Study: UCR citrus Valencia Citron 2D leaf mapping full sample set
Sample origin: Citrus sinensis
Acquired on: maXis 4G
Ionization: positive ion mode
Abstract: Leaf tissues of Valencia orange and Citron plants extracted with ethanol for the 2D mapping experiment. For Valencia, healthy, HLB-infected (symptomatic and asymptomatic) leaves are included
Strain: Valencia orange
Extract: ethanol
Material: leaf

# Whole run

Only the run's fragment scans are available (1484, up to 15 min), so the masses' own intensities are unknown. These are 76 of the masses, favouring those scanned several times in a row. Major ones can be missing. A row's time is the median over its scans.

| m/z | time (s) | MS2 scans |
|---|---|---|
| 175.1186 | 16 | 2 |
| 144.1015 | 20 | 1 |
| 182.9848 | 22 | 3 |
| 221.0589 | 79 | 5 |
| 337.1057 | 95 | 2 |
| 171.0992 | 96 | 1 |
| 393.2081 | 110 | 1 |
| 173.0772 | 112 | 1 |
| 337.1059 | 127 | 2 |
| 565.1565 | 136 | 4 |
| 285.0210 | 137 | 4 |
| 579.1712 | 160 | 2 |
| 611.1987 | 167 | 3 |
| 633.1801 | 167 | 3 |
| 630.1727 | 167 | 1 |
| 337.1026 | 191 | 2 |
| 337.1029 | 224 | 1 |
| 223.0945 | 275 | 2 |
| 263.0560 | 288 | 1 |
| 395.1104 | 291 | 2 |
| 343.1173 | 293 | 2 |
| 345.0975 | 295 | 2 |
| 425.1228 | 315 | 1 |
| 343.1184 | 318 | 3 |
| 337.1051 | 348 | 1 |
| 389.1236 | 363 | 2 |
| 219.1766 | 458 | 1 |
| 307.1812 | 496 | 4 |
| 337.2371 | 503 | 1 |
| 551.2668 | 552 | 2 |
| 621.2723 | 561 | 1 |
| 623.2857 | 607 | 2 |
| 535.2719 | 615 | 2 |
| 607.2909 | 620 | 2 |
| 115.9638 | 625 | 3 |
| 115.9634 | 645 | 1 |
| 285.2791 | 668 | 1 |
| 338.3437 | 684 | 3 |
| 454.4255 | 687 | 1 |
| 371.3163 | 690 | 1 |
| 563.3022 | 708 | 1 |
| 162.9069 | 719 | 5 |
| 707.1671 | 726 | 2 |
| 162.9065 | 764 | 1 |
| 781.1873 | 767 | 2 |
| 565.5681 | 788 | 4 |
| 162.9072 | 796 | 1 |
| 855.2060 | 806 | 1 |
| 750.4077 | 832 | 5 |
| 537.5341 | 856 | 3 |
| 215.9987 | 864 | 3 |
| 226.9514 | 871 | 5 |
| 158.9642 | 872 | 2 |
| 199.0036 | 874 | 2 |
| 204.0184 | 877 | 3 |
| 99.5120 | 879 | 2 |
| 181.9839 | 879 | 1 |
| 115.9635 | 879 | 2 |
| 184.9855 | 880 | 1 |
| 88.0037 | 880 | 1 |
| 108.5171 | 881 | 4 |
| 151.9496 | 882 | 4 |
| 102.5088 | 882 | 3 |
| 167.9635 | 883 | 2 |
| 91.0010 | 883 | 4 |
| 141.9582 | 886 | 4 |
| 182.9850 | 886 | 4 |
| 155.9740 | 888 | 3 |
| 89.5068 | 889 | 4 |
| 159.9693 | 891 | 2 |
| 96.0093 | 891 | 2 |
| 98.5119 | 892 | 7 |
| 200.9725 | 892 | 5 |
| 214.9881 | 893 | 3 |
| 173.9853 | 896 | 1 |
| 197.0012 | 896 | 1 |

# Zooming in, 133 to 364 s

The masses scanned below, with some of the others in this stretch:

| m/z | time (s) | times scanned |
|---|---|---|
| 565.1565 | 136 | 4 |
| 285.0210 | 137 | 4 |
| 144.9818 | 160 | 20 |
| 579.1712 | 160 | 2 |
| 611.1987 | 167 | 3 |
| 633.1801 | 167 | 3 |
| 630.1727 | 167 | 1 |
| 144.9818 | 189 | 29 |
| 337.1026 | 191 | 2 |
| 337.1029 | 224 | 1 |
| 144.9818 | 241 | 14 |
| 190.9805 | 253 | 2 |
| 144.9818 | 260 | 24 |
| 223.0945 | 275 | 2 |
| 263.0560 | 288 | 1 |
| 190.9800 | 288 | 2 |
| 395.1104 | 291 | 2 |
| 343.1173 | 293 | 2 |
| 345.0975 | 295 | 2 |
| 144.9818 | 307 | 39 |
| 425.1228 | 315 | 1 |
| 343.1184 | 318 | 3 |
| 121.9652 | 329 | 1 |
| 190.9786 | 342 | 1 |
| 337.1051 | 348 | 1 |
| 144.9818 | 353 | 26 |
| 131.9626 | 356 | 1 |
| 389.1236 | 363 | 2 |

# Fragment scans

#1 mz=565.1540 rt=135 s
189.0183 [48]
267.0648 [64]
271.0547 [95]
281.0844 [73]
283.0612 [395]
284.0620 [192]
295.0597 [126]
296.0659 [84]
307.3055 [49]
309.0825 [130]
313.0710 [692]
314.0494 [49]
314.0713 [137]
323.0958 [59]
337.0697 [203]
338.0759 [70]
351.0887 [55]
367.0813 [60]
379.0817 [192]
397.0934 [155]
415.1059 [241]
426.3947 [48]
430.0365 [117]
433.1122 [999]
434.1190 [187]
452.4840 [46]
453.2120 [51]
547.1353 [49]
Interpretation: Ion C26H29O14+, likely [M+H]+ of C26H28O14; structure open. Class: Flavonoids.
Ranked candidates for C26H28O14 [M+H]+:
Isovitexin 2''-O-arabinoside, O=c1cc(-c2ccc(O)cc2)oc2cc(O)c(C3OC(CO)C(O)C(O)C3OC3OCC(O)C(O)C3O)c(O)c12: 10%
O=c1cc(-c2ccc(O)cc2)oc2c(C3OC(CO)C(O)C(O)C3OC3OCC(O)C(O)C3O)c(O)cc(O)c12: 6%
O=c1cc(-c2ccc(O)cc2)oc2c(C3OC(CO)C(O)C(O)C3OC3OC(CO)C(O)C3O)c(O)cc(O)c12: 4%
other: 80%
Peak formulas, by exact mass:
267.0648 C16H11O4+
281.0844 C10H17O9+
283.0612 C16H11O5+
295.0597 C17H11O5+
309.0825 C11H17O10+
313.0710 C17H13O6+
323.0958 C12H19O10+
337.0697 C19H13O6+
351.0887 C13H19O11+
367.0813 C20H15O7+
415.1059 C14H23O14+
433.1122 C21H21O10+

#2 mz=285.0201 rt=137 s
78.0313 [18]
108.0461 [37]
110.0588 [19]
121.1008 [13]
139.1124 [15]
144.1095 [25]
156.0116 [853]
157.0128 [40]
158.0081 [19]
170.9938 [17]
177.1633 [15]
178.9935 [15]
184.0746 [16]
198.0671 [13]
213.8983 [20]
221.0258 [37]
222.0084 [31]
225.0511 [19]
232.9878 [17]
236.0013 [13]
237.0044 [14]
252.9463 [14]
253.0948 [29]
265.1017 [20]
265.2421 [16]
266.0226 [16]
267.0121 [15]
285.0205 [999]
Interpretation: Likely Sulfachloropyridazine, Nc1ccc(S(=O)(=O)Nc2ccc(Cl)nn2)cc1 (C10H9ClN4O2S, [M+H]+). Class: Benzene and substituted derivatives.
Ranked candidates for C10H9ClN4O2S [M+H]+:
Sulfachloropyridazine, Nc1ccc(S(=O)(=O)Nc2ccc(Cl)nn2)cc1: 80%
Sulfaclozine, Nc1ccc(S(=O)(=O)Nc2cncc(Cl)n2)cc1: 11%
other: 9%
Peak formulas, by exact mass:
156.0116 C6H6NO2S+
285.0205 C10H10ClN4O2S+ precursor

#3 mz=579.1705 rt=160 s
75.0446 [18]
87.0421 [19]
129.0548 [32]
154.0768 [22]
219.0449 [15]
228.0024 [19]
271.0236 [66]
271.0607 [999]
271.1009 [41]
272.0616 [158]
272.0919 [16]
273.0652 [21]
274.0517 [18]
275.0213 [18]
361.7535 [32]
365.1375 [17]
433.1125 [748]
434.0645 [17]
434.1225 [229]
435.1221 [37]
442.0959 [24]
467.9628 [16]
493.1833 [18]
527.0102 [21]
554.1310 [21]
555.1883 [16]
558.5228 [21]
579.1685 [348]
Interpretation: [M+H]+ of C27H30O14; a weak lead is Isorhoifolin, CC1OC(OCC2OC(Oc3cc(O)c4c(=O)cc(-c5ccc(O)cc5)oc4c3)C(O)C(O)C2O)C(O)C(O)C1O or something close to it.
Peak formulas, by exact mass:
271.0607 C15H11O5+
271.1009 C9H19O9+
433.1125 C21H21O10+
579.1685 C27H31O14+ precursor

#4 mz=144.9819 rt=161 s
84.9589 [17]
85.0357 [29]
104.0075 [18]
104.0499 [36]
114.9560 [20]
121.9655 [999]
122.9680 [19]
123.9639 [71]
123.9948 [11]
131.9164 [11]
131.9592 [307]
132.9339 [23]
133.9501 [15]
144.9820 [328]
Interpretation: Likely inorganic or metal-containing ion.

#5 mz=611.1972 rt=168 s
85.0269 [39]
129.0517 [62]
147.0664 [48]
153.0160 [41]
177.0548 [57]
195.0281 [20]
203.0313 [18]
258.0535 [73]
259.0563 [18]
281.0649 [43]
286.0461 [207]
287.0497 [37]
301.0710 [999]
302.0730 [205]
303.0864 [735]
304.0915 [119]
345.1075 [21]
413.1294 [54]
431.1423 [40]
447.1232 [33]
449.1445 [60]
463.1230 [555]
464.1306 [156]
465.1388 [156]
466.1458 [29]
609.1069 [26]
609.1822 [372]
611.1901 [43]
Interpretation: [M+H]+ of C28H34O15; probably Hesperidin, COc1ccc(C2CC(=O)c3c(O)cc(OC4OC(COC5OC(C)C(O)C(O)C5O)C(O)C(O)C4O)cc3O2)cc1O or a near isomer.
Ranked candidates for C28H34O15 [M+H]+:
Hesperidin, COc1ccc(C2CC(=O)c3c(O)cc(OC4OC(COC5OC(C)C(O)C(O)C5O)C(O)C(O)C4O)cc3O2)cc1O: 35%
Neohesperidin, COc1ccc(C2CC(=O)c3c(O)cc(OC4OC(CO)C(O)C(O)C4OC4OC(C)C(O)C(O)C4O)cc3O2)cc1O: 4%
Clematin, COc1cc(C2CC(=O)c3c(O)cc(OC4OC(COC5OC(C)C(O)C(O)C5O)C(O)C(O)C4O)cc3O2)ccc1O: 4%
COc1ccc(C=CC(=O)c2c(O)cc(OC3OC(CO)C(O)C(O)C3OC3OC(C)C(O)C(O)C3O)cc2O)cc1O: 4%
other: 53%
Peak formulas, by exact mass:
177.0548 C10H9O3+
281.0649 C13H13O7+
301.0710 C16H13O6+
303.0864 C16H15O6+
413.1294 C15H25O13+
449.1445 C22H25O10+
463.1230 C22H23O11+
465.1388 C22H25O11+
611.1901 C28H35O15+ precursor

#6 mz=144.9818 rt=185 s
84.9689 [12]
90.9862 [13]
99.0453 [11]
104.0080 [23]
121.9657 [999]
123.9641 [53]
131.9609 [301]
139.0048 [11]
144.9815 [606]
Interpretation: Likely inorganic or metal-containing ion.

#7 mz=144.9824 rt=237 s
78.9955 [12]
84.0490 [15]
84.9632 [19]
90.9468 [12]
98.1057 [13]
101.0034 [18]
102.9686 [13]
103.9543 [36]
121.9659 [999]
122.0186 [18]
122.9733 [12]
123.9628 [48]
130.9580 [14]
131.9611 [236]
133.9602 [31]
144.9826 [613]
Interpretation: Likely inorganic or metal-containing ion.

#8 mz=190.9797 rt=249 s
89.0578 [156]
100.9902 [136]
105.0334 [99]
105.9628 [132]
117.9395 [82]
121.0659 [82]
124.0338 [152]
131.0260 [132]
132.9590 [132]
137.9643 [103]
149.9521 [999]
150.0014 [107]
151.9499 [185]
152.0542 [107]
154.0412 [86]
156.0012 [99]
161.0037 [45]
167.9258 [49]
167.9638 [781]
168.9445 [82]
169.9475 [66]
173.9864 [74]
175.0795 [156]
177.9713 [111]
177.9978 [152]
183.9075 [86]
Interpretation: Likely inorganic or metal-containing ion. This scan alone may not settle the call.

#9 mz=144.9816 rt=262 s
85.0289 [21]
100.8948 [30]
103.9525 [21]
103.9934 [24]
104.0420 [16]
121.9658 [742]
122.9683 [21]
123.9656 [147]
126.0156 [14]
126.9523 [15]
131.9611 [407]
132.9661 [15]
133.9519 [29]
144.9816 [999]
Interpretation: Likely inorganic or metal-containing ion.

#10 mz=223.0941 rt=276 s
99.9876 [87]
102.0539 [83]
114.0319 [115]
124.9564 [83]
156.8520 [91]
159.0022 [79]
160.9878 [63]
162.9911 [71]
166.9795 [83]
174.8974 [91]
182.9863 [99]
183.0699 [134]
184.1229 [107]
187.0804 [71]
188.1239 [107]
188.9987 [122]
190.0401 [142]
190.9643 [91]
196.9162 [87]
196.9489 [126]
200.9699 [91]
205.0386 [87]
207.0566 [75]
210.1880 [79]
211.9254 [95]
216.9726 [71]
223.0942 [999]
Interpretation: Composition C10H16NaO4+; not identified further. Another ion of the same compound would help confirm this.

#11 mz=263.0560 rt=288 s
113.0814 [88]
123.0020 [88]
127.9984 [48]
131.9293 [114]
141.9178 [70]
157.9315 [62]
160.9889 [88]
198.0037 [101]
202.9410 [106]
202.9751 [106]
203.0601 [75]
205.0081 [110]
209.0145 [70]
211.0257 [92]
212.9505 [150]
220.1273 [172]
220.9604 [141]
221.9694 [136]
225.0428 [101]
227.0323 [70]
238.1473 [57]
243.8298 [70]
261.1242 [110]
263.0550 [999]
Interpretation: Likely siloxane background ion. This scan alone may not settle the call.

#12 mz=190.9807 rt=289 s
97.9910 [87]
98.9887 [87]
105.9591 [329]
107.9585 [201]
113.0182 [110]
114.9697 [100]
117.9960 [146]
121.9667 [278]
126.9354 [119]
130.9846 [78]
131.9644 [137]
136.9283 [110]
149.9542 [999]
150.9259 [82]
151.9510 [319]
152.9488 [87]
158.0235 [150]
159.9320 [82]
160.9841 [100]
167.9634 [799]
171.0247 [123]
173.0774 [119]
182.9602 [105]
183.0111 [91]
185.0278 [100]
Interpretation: Likely inorganic or metal-containing ion. This scan alone may not settle the call.

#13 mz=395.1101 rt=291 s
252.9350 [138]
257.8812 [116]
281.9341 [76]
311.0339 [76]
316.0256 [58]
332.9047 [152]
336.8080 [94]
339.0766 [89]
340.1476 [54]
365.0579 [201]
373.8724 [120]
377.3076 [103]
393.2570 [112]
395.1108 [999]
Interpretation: Best ion formula, uncertain: C20H20NaO7+. This scan alone may not settle the call.

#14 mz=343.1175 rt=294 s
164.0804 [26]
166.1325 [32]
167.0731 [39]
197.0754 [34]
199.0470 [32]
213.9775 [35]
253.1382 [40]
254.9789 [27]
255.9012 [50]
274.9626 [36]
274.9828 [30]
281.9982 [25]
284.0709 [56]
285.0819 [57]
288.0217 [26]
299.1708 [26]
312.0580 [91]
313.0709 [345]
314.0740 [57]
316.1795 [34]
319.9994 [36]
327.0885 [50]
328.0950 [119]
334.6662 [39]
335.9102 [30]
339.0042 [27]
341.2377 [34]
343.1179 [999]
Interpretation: Ion C19H19O6+, likely [M+H]+ of C19H18O6; structure open.

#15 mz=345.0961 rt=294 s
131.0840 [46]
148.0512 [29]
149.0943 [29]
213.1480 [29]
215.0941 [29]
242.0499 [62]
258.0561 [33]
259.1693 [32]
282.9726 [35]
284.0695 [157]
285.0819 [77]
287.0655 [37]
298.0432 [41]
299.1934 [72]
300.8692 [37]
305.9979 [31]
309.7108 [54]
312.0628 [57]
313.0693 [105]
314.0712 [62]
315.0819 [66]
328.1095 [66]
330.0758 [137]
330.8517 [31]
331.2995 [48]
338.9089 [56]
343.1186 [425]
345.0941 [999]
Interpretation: Ion C18H17O7+, likely [M+H]+ of C18H16O7; structure open.

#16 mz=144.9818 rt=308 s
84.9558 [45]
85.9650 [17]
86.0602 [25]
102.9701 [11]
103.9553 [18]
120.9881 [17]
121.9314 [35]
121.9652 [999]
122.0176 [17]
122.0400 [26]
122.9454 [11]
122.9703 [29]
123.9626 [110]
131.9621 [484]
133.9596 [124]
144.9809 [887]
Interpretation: Likely inorganic or metal-containing ion.

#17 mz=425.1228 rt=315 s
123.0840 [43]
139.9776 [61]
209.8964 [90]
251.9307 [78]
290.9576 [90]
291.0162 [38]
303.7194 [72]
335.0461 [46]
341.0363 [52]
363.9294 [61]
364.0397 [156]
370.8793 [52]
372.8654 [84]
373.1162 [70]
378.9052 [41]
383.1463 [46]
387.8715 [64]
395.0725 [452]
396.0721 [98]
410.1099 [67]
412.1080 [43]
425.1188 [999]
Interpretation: Composition C21H22NaO8+; not identified further. This scan alone may not settle the call.

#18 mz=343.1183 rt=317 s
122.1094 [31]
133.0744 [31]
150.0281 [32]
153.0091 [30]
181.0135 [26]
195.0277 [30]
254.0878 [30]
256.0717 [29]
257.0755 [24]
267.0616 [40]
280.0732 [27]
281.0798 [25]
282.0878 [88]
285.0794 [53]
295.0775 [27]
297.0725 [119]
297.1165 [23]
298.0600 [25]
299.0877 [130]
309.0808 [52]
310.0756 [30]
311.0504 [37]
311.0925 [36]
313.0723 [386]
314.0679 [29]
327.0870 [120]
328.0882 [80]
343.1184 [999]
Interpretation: Ion C19H19O6+, likely [M+H]+ of C19H18O6; structure open. This scan alone may not settle the call.
Peak formulas, by exact mass:
181.0135 C8H5O5+
195.0277 C9H7O5+
281.0798 C17H13O4+ loss of C2H6O2
297.0725 C17H13O5+ loss of C2H6O
311.0925 C18H15O5+ loss of CH4O
313.0723 C17H13O6+ loss of C2H6
327.0870 C18H15O6+ loss of CH4
343.1184 C19H19O6+ precursor

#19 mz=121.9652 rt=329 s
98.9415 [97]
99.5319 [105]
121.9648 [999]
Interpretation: Likely inorganic or metal-containing ion. This scan alone may not settle the call.

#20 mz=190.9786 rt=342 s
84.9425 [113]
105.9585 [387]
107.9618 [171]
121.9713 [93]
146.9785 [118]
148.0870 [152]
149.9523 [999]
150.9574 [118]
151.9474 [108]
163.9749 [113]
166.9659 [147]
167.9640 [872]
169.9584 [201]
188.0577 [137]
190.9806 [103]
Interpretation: Likely inorganic or metal-containing ion.

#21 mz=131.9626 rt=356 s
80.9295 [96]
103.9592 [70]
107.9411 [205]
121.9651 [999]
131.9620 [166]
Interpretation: Likely inorganic or metal-containing ion.

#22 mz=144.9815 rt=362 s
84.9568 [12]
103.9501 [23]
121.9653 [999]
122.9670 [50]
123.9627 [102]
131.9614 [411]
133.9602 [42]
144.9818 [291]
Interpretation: Likely inorganic or metal-containing ion.

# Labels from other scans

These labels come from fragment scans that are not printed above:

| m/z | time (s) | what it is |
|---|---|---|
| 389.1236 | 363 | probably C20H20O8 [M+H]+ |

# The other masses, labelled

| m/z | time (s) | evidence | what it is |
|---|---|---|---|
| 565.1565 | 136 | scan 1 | probably C26H28O14 [M+H]+ |
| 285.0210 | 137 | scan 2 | likely Sulfachloropyridazine, C10H9ClN4O2S [M+H]+, often an added standard |
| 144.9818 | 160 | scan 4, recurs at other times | probably an inorganic or metal-containing ion (perhaps background, or a peak's tail) |
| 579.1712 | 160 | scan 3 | tentatively Isorhoifolin or an isomer, C27H30O14 [M+H]+ |
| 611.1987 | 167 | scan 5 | likely Hesperidin or an isomer, C28H34O15 [M+H]+ |
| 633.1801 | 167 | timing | probably [M+Na]+ of the molecule that gives 611.1987 (likely Hesperidin or an isomer) |
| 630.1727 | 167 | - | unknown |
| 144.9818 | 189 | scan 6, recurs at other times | probably an inorganic or metal-containing ion (perhaps background, or a peak's tail) |
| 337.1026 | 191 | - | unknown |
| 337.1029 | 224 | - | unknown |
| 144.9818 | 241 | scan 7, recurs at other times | probably an inorganic or metal-containing ion (perhaps background, or a peak's tail) |
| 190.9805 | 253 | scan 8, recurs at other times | probably an inorganic or metal-containing ion (perhaps background, or a peak's tail) |
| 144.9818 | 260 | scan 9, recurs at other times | probably an inorganic or metal-containing ion (perhaps background, or a peak's tail) |
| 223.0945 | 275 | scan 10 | probably C10H16NaO4+ |
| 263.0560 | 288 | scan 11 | probably a siloxane background ion |
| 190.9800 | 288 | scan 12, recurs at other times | probably an inorganic or metal-containing ion (perhaps background, or a peak's tail) |
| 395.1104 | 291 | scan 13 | tentatively C20H20NaO7+ |
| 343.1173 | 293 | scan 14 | probably C19H18O6 [M+H]+ |
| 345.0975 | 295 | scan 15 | probably C18H16O7 [M+H]+ |
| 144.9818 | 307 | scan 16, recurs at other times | probably an inorganic or metal-containing ion (perhaps background, or a peak's tail) |
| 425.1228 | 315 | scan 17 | probably C21H22NaO8+ |
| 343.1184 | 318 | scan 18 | probably C19H18O6 [M+H]+ |
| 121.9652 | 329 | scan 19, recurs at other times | probably an inorganic or metal-containing ion (perhaps background, or a peak's tail) |
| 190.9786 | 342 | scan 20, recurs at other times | probably an inorganic or metal-containing ion (perhaps background, or a peak's tail) |
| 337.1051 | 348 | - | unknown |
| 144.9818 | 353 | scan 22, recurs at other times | probably an inorganic or metal-containing ion (perhaps background, or a peak's tail) |
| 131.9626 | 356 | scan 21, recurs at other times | probably an inorganic or metal-containing ion (perhaps background, or a peak's tail) |

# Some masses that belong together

- At 167 s, 2 masses probably come from one molecule, likely Hesperidin or an isomer (C28H34O15): 611.1987 [M+H]+ and 633.1801 [M+Na]+.